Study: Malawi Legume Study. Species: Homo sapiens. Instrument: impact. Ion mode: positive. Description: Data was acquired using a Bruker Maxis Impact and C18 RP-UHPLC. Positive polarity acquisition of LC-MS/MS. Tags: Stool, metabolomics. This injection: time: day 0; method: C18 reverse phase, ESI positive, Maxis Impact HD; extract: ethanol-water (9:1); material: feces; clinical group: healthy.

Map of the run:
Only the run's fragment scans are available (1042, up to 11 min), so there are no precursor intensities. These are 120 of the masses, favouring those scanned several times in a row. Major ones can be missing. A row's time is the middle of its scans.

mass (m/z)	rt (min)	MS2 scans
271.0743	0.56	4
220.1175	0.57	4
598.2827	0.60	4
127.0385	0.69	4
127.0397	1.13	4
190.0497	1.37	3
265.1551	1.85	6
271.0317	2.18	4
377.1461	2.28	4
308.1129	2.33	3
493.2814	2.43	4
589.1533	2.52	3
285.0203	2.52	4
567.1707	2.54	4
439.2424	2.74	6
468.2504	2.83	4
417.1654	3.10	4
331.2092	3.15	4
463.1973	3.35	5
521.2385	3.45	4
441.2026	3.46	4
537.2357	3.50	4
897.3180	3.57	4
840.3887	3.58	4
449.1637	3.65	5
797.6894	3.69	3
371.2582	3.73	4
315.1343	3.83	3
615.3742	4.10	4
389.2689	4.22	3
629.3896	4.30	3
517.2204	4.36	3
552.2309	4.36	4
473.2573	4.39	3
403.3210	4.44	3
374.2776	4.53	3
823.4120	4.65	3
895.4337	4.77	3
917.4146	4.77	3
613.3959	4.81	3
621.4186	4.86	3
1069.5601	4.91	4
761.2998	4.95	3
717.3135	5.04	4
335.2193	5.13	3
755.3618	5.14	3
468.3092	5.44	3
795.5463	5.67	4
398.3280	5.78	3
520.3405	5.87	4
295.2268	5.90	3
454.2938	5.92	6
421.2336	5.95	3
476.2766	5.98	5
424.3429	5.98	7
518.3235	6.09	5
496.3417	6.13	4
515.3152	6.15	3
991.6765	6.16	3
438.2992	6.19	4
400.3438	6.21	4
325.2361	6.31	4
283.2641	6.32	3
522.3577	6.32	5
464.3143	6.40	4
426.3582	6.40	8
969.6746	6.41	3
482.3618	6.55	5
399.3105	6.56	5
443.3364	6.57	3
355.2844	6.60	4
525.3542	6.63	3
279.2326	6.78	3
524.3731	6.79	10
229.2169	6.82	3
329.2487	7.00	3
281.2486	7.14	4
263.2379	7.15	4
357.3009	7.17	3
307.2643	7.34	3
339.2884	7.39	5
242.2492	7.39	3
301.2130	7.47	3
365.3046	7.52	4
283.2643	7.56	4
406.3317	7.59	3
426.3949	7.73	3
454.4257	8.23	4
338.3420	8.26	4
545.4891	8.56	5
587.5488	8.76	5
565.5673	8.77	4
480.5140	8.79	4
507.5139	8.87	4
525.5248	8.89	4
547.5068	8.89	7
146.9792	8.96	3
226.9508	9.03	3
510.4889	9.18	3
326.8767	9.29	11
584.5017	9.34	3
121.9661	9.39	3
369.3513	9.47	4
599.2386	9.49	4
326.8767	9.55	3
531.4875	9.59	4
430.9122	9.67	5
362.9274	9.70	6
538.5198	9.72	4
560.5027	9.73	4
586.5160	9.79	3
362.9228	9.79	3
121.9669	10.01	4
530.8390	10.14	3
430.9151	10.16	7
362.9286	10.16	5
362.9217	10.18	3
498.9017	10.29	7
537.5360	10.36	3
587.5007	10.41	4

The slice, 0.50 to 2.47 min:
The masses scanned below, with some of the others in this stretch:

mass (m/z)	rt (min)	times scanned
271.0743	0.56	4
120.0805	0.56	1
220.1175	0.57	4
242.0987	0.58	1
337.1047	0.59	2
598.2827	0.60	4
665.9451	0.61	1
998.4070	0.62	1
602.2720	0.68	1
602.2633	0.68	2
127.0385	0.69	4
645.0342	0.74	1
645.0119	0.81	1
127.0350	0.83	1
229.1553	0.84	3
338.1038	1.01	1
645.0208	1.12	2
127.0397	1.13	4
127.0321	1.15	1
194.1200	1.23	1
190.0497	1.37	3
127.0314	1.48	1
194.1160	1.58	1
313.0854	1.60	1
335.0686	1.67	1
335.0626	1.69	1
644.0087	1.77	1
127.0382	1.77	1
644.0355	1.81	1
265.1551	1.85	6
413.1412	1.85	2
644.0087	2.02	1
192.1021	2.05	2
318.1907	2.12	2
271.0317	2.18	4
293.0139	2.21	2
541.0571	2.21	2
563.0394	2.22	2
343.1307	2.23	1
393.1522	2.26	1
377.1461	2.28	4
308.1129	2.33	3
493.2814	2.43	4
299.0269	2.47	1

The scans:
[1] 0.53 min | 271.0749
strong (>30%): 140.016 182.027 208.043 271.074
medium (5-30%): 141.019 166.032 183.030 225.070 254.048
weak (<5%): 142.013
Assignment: [M+H]+ of C11H14N2O4S, probably 3-(Cystein-S-yl)paracetamol, CC(=O)Nc1ccc(O)c(SCC(N)C(=O)O)c1. Estimated probability 0.76. Class: Carboxylic acids and derivatives.
Fragment ions: m/z 140.016 C6H6NOS+; m/z 142.013 C5H4NO4+; m/z 166.032 C8H8NOS+; m/z 182.027 C8H8NO2S+ (piece *Sc1cc(NC(C)=O)ccc1O); m/z 208.043 C10H10NO2S+ loss of CH5NO2; m/z 225.070 C10H13N2O2S+ loss of CH2O2; m/z 254.048 C11H12NO4S+ loss of NH3; m/z 271.074 precursor
Possible structures for C11H14N2O4S [M+H]+ (probability): 3-(Cystein-S-yl)paracetamol, CC(=O)Nc1ccc(O)c(SCC(N)C(=O)O)c1, p=0.76; other, p=0.24

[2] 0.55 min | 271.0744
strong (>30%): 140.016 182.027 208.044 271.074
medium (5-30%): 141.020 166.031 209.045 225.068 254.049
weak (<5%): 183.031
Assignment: [M+H]+ of C11H14N2O4S, probably 3-(Cystein-S-yl)paracetamol, CC(=O)Nc1ccc(O)c(SCC(N)C(=O)O)c1. Estimated probability 0.76.
Fragment ions: m/z 140.016 C6H6NOS+; m/z 166.031 C8H8NOS+; m/z 182.027 C8H8NO2S+ (piece *Sc1cc(NC(C)=O)ccc1O); m/z 208.044 C10H10NO2S+ loss of CH5NO2; m/z 225.068 C10H13N2O2S+ loss of CH2O2; m/z 254.049 C11H12NO4S+ loss of NH3; m/z 271.074 precursor
Possible structures for C11H14N2O4S [M+H]+ (probability): 3-(Cystein-S-yl)paracetamol, CC(=O)Nc1ccc(O)c(SCC(N)C(=O)O)c1, p=0.76; other, p=0.24

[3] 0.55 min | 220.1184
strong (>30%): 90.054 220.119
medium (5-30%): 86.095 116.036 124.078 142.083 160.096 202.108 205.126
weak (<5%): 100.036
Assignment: [M+H]+ of C9H17NO5; best candidate, uncertain: pantothenic acid, CC(C)(CO)C(O)C(=O)NCCC(=O)O. A better scan would help confirm this. Estimated probability 0.54.
Fragment ions: m/z 90.054 C3H8NO2+; m/z 116.036 C4H6NO3+; m/z 160.096 C7H14NO3+ loss of C2H4O2; m/z 202.108 C9H16NO4+ loss of H2O; m/z 220.119 precursor
Possible structures for C9H17NO5 [M+H]+ (probability): pantothenic acid, CC(C)(CO)C(O)C(=O)NCCC(=O)O, p=0.54; 2-[(2,4-dihydroxy-3,3-dimethylbutanoyl)amino]propanoic acid, CC(NC(=O)C(O)C(C)(C)CO)C(=O)O, p=0.03; other, p=0.43

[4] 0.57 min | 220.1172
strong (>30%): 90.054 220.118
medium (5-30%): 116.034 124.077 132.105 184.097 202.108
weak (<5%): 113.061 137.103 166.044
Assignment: Level 3: C9H17NO5 | [M+H]+ | pantothenic acid or isomer | CC(C)(CO)C(O)C(=O)NCCC(=O)O. Class: Organooxygen compounds.
Fragment ions: m/z 90.054 C3H8NO2+; m/z 116.034 C4H6NO3+; m/z 124.077 C7H10NO+; m/z 184.097 C9H14NO3+ loss of 2 H2O; m/z 202.108 C9H16NO4+ loss of H2O; m/z 220.118 precursor

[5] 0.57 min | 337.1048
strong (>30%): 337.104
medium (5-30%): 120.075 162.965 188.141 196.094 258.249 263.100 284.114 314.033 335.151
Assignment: Best ion formula, uncertain: C18H18NaO5+. Another ion of the same compound would help confirm this.

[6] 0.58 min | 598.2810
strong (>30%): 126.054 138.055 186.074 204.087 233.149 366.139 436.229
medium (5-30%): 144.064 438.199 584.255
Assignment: Ion C24H44N3O14+, likely [M+H]+ of C24H43N3O14; structure open. Estimated probability 0.93. Class: Organooxygen compounds.
Fragment ions: m/z 126.054 C6H8NO2+; m/z 138.055 C7H8NO2+; m/z 144.064 C6H10NO3+; m/z 186.074 C3H12N3O6+; m/z 204.087 C8H14NO5+; m/z 233.149 C10H21N2O4+; m/z 366.139 C14H24NO10+; m/z 436.229 C18H34N3O9+; m/z 438.199 C18H32NO11+
Possible structures for C24H43N3O14 [M+H]+ (probability): CCC(C)C(NC(=O)C(N)C(C)OC1OC(CO)C(O)C(OC2OC(CO)C(O)C(O)C2O)C1NC(C)=O)C(=O)O (in silico), p=0.11; CC(=O)NC1C(OC(C)C(N)C(=O)NC(CC(C)C)C(=O)O)OC(CO)C(O)C1OC1OC(CO)C(O)C(O)C1O (in silico), p=0.04; other, p=0.85

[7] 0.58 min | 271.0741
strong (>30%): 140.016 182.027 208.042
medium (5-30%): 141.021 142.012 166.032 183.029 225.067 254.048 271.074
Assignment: [M+H]+ of C11H14N2O4S, probably 3-(Cystein-S-yl)paracetamol, CC(=O)Nc1ccc(O)c(SCC(N)C(=O)O)c1. Estimated probability 0.76. Class: Carboxylic acids and derivatives.
Fragment ions: m/z 140.016 C6H6NOS+; m/z 166.032 C8H8NOS+; m/z 182.027 C8H8NO2S+ (piece *Sc1cc(NC(C)=O)ccc1O); m/z 208.042 C10H10NO2S+ loss of CH5NO2; m/z 254.048 C11H12NO4S+ loss of NH3; m/z 271.074 precursor
Possible structures for C11H14N2O4S [M+H]+ (probability): 3-(Cystein-S-yl)paracetamol, CC(=O)Nc1ccc(O)c(SCC(N)C(=O)O)c1, p=0.76; other, p=0.24

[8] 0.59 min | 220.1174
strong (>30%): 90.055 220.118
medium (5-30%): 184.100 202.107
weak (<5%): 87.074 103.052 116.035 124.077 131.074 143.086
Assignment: [M+H]+ of C9H17NO5, probably pantothenic acid, CC(C)(CO)C(O)C(=O)NCCC(=O)O. A better scan would help confirm this. Estimated probability 0.86.
Fragment ions: m/z 90.055 C3H8NO2+; m/z 116.035 C4H6NO3+ (piece *C(=O)NCCC(=O)O); m/z 124.077 C7H10NO+; m/z 202.107 C9H16NO4+ loss of H2O; m/z 220.118 precursor
Possible structures for C9H17NO5 [M+H]+ (probability): pantothenic acid, CC(C)(CO)C(O)C(=O)NCCC(=O)O, p=0.86; other, p=0.14

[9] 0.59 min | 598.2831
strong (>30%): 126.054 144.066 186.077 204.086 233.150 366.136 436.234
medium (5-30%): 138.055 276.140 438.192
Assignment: Ion C24H44N3O14+, likely [M+H]+ of C24H43N3O14; structure open. Estimated probability 0.94.
Fragment ions: m/z 126.054 C6H8NO2+; m/z 138.055 C7H8NO2+; m/z 144.066 C6H10NO3+; m/z 186.077 C8H12NO4+; m/z 204.086 C8H14NO5+; m/z 233.150 C10H21N2O4+; m/z 276.140 C19H18NO+; m/z 438.192 C13H32N3O13+
Possible structures for C24H43N3O14 [M+H]+ (probability): CCC(C)C(NC(=O)C(N)C(C)OC1OC(CO)C(O)C(OC2OC(CO)C(O)C(O)C2O)C1NC(C)=O)C(=O)O (in silico), p=0.11; CC(=O)NC1C(OC(C)C(N)C(=O)NC(CC(C)C)C(=O)O)OC(CO)C(O)C1OC1OC(CO)C(O)C(O)C1O (in silico), p=0.04; other, p=0.85

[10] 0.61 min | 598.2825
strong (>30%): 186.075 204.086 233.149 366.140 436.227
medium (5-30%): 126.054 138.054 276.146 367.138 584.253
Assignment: Ion C24H44N3O14+, likely [M+H]+ of C24H43N3O14; structure open. Estimated probability 0.94. Class: Organooxygen compounds.
Fragment ions: m/z 126.054 C6H8NO2+; m/z 138.054 C7H8NO2+; m/z 186.075 C8H12NO4+; m/z 204.086 C8H14NO5+; m/z 233.149 C10H21N2O4+; m/z 276.146 C12H22NO6+; m/z 366.140 C14H24NO10+; m/z 367.138 C13H23N2O10+; m/z 436.227 C18H34N3O9+
Possible structures for C24H43N3O14 [M+H]+ (probability): CCC(C)C(NC(=O)C(N)C(C)OC1OC(CO)C(O)C(OC2OC(CO)C(O)C(O)C2O)C1NC(C)=O)C(=O)O (in silico), p=0.11; CC(=O)NC1C(OC(C)C(N)C(=O)NC(CC(C)C)C(=O)O)OC(CO)C(O)C1OC1OC(CO)C(O)C(O)C1O (in silico), p=0.04; other, p=0.85

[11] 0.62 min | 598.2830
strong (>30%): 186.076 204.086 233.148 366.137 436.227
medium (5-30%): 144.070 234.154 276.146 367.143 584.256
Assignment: Ion C24H44N3O14+, likely [M+H]+ of C24H43N3O14; structure open. Estimated probability 0.95. Class: Organooxygen compounds.
Fragment ions: m/z 186.076 C8H12NO4+; m/z 204.086 C8H14NO5+; m/z 233.148 C10H21N2O4+; m/z 436.227 C18H34N3O9+
Possible structures for C24H43N3O14 [M+H]+ (probability): CCC(C)C(NC(=O)C(N)C(C)OC1OC(CO)C(O)C(OC2OC(CO)C(O)C(O)C2O)C1NC(C)=O)C(=O)O (in silico), p=0.11; CC(=O)NC1C(OC(C)C(N)C(=O)NC(CC(C)C)C(=O)O)OC(CO)C(O)C1OC1OC(CO)C(O)C(O)C1O (in silico), p=0.04; other, p=0.85

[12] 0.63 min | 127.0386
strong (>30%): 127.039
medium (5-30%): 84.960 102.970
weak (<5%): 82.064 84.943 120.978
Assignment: Best ion formula, uncertain: C6H7O3+. A better scan would help confirm this.

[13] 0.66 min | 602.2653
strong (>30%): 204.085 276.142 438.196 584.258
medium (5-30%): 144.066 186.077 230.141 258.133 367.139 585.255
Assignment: Best ion formula, uncertain: C24H44NO16+. Estimated probability 0.63.
Fragment ions: m/z 144.066 C6H10NO3+; m/z 186.077 C8H12NO4+; m/z 204.085 C8H14NO5+; m/z 230.141 C11H20NO4+; m/z 258.133 C12H20NO5+; m/z 276.142 C12H22NO6+; m/z 438.196 C18H32NO11+; m/z 584.258 C24H42NO15+ loss of H2O
Possible structures for C24H43NO16 [M+H]+ (probability): CC(=O)NC1C(OC(C)(C)C)OC(CO)C(OC2OC(CO)C(O)C(OC3OC(CO)C(O)C(O)C3O)C2O)C1O, p=0.14; CCCCOC1OC(CO)C(OC2OC(CO)C(OC3OC(CO)C(O)C(O)C3NC(C)=O)C(O)C2O)C(O)C1O, p=0.11; CCCCOC1C(O)C(O)OC(CO)C1OC1OC(CO)C(OC2OC(CO)C(O)C(O)C2O)C(O)C1NC(C)=O, p=0.09; CC(=O)NC1C(OC2C(O)C(C)OC(OC3C(O)C(C)OC(OC(CO)C(C)O)C3O)C2O)OC(CO)C(O)C1O, p=0.05; other, p=0.61

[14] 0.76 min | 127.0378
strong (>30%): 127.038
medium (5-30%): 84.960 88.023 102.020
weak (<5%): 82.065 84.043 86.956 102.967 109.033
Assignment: Best ion formula, uncertain: C6H7O3+. A better scan would help confirm this.

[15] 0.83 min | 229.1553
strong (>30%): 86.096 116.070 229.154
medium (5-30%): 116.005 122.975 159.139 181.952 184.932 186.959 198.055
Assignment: Ion C11H21N2O3+, likely [M+H]+ of C11H20N2O3; structure open. Estimated probability 0.93. Class: Carboxylic acids and derivatives. A better scan would help confirm this.
Fragment ions: m/z 86.096 C5H12N+; m/z 116.070 C5H10NO2+; m/z 159.139 C9H19O2+ loss of C2H2N2O; m/z 229.154 precursor
Possible structures for C11H20N2O3 [M+H]+ (probability): H-Ile-Pro-OH, CCC(C)C(N)C(=O)N1CCCC1C(=O)O, p=0.17; Leucylproline, CC(C)CC(N)C(=O)N1CCCC1C(=O)O, p=0.13; other, p=0.70

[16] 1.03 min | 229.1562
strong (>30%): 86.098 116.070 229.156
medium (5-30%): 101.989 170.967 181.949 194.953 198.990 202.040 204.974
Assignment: Ion C11H21N2O3+, likely [M+H]+ of C11H20N2O3; structure open. Estimated probability 0.89. Class: Carboxylic acids and derivatives. A better scan would help confirm this.
Fragment ions: m/z 86.098 C5H12N+; m/z 116.070 C5H10NO2+; m/z 229.156 precursor
Possible structures for C11H20N2O3 [M+H]+ (probability): Leucylproline, CC(C)CC(N)C(=O)N1CCCC1C(=O)O, p=0.29; H-Ile-Pro-OH, CCC(C)C(N)C(=O)N1CCCC1C(=O)O, p=0.12; other, p=0.59

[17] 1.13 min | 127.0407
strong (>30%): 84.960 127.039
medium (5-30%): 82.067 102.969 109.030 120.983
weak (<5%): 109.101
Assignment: Best ion formula, uncertain: C6H7O3+.

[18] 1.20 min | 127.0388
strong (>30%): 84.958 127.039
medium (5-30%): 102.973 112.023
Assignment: Best ion formula, uncertain: C6H7O3+. A better scan would help confirm this.

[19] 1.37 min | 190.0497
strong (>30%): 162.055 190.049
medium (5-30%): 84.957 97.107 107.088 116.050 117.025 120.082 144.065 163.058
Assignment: Ion C10H8NO3+, likely [M+H]+ of C10H7NO3; structure open. Estimated probability 0.96.
Fragment ions: m/z 116.050 C8H6N+ loss of C2H2O3; m/z 162.055 C9H8NO2+ loss of CO; m/z 190.049 precursor
Possible structures for C10H7NO3 [M+H]+ (probability): Kynurenic acid, O=C(O)c1cc(=O)c2ccccc2[nH]1, p=0.47; 8-hydroxy-2-quinolinecarboxylic acid, O=C(O)c1ccc2cccc(O)c2n1, p=0.04; other, p=0.49

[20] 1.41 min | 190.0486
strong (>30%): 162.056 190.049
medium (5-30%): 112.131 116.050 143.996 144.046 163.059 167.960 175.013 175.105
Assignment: Ion C10H8NO3+, likely [M+H]+ of C10H7NO3; structure open. A better scan would help confirm this. Estimated probability 0.91.
Fragment ions: m/z 116.050 C8H6N+ loss of C2H2O3; m/z 144.046 C9H6NO+ loss of CH2O2; m/z 162.056 C9H8NO2+ loss of CO; m/z 190.049 precursor
Possible structures for C10H7NO3 [M+H]+ (probability): Kynurenic acid, O=C(O)c1cc(=O)c2ccccc2[nH]1, p=0.25; 8-hydroxy-2-quinolinecarboxylic acid, O=C(O)c1ccc2cccc(O)c2n1, p=0.07; other, p=0.68

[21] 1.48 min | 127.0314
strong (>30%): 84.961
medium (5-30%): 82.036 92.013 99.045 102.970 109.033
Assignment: Likely inorganic or metal-containing ion. Estimated probability 0.80.

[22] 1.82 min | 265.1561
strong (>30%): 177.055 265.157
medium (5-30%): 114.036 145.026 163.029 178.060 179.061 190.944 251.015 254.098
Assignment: [M+H]+ of C14H20N2O3; probably Feruloylputrescine, COc1cc(C=CC(=O)NCCCCN)ccc1O or a near isomer.

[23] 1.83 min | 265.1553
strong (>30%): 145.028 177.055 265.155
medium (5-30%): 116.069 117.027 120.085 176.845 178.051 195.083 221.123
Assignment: [M+H]+ of C14H20N2O3, probably Feruloylputrescine, COc1cc(C=CC(=O)NCCCCN)ccc1O. Estimated probability 0.71.
Fragment ions: m/z 116.069 C5H10NO2+; m/z 145.028 C9H5O2+; m/z 177.055 C10H9O3+ feruloyl acylium; m/z 178.051 C9H8NO3+ loss of C5H13N; m/z 265.155 precursor
Possible structures for C14H20N2O3 [M+H]+ (probability): Feruloylputrescine, COc1cc(C=CC(=O)NCCCCN)ccc1O, p=0.71; COc1ccc(C=CC(=O)NCCCCN)cc1O, p=0.12; other, p=0.17

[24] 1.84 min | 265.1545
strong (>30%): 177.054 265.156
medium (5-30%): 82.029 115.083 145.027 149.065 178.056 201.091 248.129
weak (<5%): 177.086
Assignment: [M+H]+ of C14H20N2O3; best candidate, uncertain: Feruloylputrescine, COc1cc(C=CC(=O)NCCCCN)ccc1O. A better scan would help confirm this. Estimated probability 0.62.
Fragment ions: m/z 82.029 C4H4NO+; m/z 145.027 C9H5O2+; m/z 177.054 C10H9O3+ loss of C4H12N2; m/z 201.091 C13H13O2+; m/z 248.129 C14H18NO3+ loss of NH3; m/z 265.156 precursor
Possible structures for C14H20N2O3 [M+H]+ (probability): Feruloylputrescine, COc1cc(C=CC(=O)NCCCCN)ccc1O, p=0.62; COc1ccc(C=CC(=O)NCCCCN)cc1O, p=0.09; other, p=0.29

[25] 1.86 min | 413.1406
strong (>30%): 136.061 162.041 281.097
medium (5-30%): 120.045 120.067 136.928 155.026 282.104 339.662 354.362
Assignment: [M+H]+ of C15H20N6O8. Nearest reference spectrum N6-Threonylcarbamoyladenosine, c1(NC(=O)NC(C(=O)O)C(C)O)ncnc2c1ncn2C1OC(CO)C(O)C1O; the fit is partial, so an isomer is as likely.
Fragment ions: m/z 120.067 C4H10NO3+; m/z 282.104 C7H16N5O7+

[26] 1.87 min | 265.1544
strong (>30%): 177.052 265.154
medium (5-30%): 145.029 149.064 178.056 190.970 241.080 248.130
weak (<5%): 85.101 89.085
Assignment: Composition C14H21N2O3+; not identified further. A better scan would help confirm this. Some main peaks are unassigned, so the spectrum may be mixed.

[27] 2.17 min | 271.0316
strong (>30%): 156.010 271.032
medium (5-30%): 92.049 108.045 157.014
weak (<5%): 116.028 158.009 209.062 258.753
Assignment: C9H10N4O2S2, seen as [M+H]+. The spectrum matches sulfamethizole, Cc1nnc(NS(=O)(=O)c2ccc(N)cc2)s1 (MSI level 2).
Fragment ions: m/z 92.049 C6H6N+ (piece *c1ccc(N)cc1); m/z 108.045 C6H6NO+; m/z 116.028 C3H6N3S+; m/z 156.010 C6H6NO2S+ (piece *S(=O)(=O)c1ccc(N)cc1); m/z 158.009 C6H8NS2+; m/z 271.032 precursor

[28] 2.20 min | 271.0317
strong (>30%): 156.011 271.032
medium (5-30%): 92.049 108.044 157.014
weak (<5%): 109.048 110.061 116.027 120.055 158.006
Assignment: [M+H]+ of sulfamethizole (C9H10N4O2S2); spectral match. Cc1nnc(NS(=O)(=O)c2ccc(N)cc2)s1. (Benzenoids / Benzene and substituted derivatives).
Fragment ions: m/z 92.049 C6H6N+ (piece *c1ccc(N)cc1); m/z 108.044 C6H6NO+; m/z 116.027 C3H6N3S+; m/z 156.011 C6H6NO2S+ (piece *S(=O)(=O)c1ccc(N)cc1); m/z 271.032 precursor

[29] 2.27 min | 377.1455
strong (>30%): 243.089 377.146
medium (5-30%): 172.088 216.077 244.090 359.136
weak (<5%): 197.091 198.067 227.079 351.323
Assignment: [M+H]+ of C17H20N4O6: Riboflavin, Cc1cc2nc3c(=O)[nH]c(=O)nc-3n(CC(O)C(O)C(O)CO)c2cc1C. Estimated probability 0.91. Class: Pteridines and derivatives.
Fragment ions: m/z 172.088 C10H10N3+; m/z 198.067 C11H8N3O+; m/z 216.077 C11H10N3O2+; m/z 359.136 C17H19N4O5+ loss of H2O; m/z 377.146 precursor
Possible structures for C17H20N4O6 [M+H]+ (probability): Riboflavin, Cc1cc2nc3c(=O)[nH]c(=O)nc-3n(CC(O)C(O)C(O)CO)c2cc1C, p=0.91; other, p=0.09

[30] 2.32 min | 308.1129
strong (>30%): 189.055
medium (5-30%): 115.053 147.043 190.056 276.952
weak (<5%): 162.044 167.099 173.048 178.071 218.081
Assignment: Composition C15H18NO6+; not identified further. Estimated probability 0.94.
Fragment ions: m/z 115.053 C9H7+; m/z 147.043 C9H7O2+; m/z 178.071 C6H12NO5+; m/z 189.055 C11H9O3+

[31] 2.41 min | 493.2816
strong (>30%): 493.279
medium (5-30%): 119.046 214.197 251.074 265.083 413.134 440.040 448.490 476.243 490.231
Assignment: Composition C28H37N4O4+; not identified further. A better scan would help confirm this.

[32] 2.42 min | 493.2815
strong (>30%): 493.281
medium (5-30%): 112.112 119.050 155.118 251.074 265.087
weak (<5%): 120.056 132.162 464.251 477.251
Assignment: [M+H]+ of C28H36N4O4; a weak lead is O=C1C2c3cc(ccc3OC2c2ccc(O)cc2)C2CC(O)=NCCCN1CCCCNCCCN2 or something close to it. A better scan would help confirm this. Estimated probability 0.51.
Fragment ions: m/z 112.112 C7H14N+; m/z 119.050 C8H7O+; m/z 120.056 C6H6N3+; m/z 155.118 C8H15N2O+; m/z 265.087 C17H13O3+; m/z 464.251 C27H34N3O4+ loss of CH3N; m/z 477.251 C27H33N4O4+ loss of CH4; m/z 493.281 precursor
Possible structures for C28H36N4O4 [M+H]+ (probability): O=C1C2c3cc(ccc3OC2c2ccc(O)cc2)C2CC(O)=NCCCN1CCCCNCCCN2, p=0.38; O=C1CC2NCCCNCCCCN(CCCN1)C(=O)C1c3c(cccc32)OC1c1ccc(O)cc1, p=0.11; O=C1CC2NCCCNCCCCN(CCCN1)C(=O)C=Cc1ccc(O)c(c1)Oc1ccc2cc1, p=0.05; other, p=0.46

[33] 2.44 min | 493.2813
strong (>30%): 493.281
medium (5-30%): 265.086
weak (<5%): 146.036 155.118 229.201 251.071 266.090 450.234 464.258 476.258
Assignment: [M+H]+ of C28H36N4O4; a weak lead is O=C1C2c3cc(ccc3OC2c2ccc(O)cc2)C2CC(O)=NCCCN1CCCCNCCCN2 or something close to it. A better scan would help confirm this. Estimated probability 0.51.
Fragment ions: m/z 146.036 C7H4N3O+; m/z 155.118 C8H15N2O+; m/z 229.201 C11H25N4O+; m/z 251.071 C16H11O3+; m/z 265.086 C17H13O3+; m/z 464.258 C27H34N3O4+ loss of CH3N; m/z 476.258 C28H34N3O4+ loss of NH3; m/z 493.281 precursor
Possible structures for C28H36N4O4 [M+H]+ (probability): O=C1C2c3cc(ccc3OC2c2ccc(O)cc2)C2CC(O)=NCCCN1CCCCNCCCN2, p=0.38; O=C1CC2NCCCNCCCCN(CCCN1)C(=O)C1c3c(cccc32)OC1c1ccc(O)cc1, p=0.11; O=C1CC2NCCCNCCCCN(CCCN1)C(=O)C=Cc1ccc(O)c(c1)Oc1ccc2cc1, p=0.05; other, p=0.46

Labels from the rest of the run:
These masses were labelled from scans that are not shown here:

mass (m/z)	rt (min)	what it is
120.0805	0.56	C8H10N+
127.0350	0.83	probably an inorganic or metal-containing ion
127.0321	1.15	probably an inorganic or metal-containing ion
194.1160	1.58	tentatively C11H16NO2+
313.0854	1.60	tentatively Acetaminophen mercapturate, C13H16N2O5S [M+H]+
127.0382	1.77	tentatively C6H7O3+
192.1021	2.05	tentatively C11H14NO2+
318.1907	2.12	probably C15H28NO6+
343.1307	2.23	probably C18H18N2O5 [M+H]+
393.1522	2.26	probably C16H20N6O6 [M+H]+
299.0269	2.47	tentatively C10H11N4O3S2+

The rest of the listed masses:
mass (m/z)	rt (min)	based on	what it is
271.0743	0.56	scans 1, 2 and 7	likely 3-(Cystein-S-yl)paracetamol, C11H14N2O4S [M+H]+
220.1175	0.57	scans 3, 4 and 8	likely pantothenic acid, C9H17NO5 [M+H]+
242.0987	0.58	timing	probably [M+Na]+ of the molecule that gives 220.1175 (likely pantothenic acid)
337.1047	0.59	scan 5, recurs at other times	tentatively C18H18NaO5+ (perhaps background, or a peak's tail)
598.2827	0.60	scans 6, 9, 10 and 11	probably C24H43N3O14 [M+H]+
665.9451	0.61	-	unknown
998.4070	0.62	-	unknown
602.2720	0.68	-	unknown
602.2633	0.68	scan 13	tentatively C24H44NO16+
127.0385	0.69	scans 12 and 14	tentatively C6H7O3+
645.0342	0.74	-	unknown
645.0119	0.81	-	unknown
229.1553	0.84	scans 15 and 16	probably C11H20N2O3 [M+H]+
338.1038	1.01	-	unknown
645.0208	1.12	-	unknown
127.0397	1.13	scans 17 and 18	tentatively C6H7O3+
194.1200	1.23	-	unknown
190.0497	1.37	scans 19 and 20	probably C10H7NO3 [M+H]+
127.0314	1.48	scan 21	probably an inorganic or metal-containing ion
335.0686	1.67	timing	probably [M+Na]+ of the molecule that gives 313.0854 (tentatively Acetaminophen mercapturate)
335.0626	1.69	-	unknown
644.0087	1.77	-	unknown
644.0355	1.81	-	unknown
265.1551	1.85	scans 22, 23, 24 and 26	likely Feruloylputrescine or an isomer, C14H20N2O3 [M+H]+
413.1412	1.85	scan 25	tentatively N6-Threonylcarbamoyladenosine or an isomer, C15H20N6O8 [M+H]+
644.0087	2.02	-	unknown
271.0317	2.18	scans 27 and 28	putatively sulfamethizole, C9H10N4O2S2 [M+H]+, often an added standard
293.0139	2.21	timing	probably [M+Na]+ of the molecule that gives 271.0317 (putatively sulfamethizole), often an added standard
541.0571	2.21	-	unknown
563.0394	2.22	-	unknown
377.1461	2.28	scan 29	Riboflavin, C17H20N4O6 [M+H]+
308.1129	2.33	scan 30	C15H18NO6+
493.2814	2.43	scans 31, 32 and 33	tentatively O=C1C2c3cc(ccc3OC2c2ccc(O)cc2)C2CC(O)=NCCCN1CCCCNCCCN2 or an isomer, C28H36N4O4 [M+H]+

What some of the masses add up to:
- At 0.57 min, 2 masses probably come from one molecule, likely pantothenic acid (C9H17NO5): 220.1175 [M+H]+ and 242.0987 [M+Na]+.
- At 1.60 min, 2 masses probably come from one molecule, tentatively Acetaminophen mercapturate (C13H16N2O5S): 313.0854 [M+H]+ and 335.0686 [M+Na]+.
- At 2.18 min, 2 masses probably come from one molecule, putatively sulfamethizole (C9H10N4O2S2), often an added standard: 271.0317 [M+H]+ and 293.0139 [M+Na]+.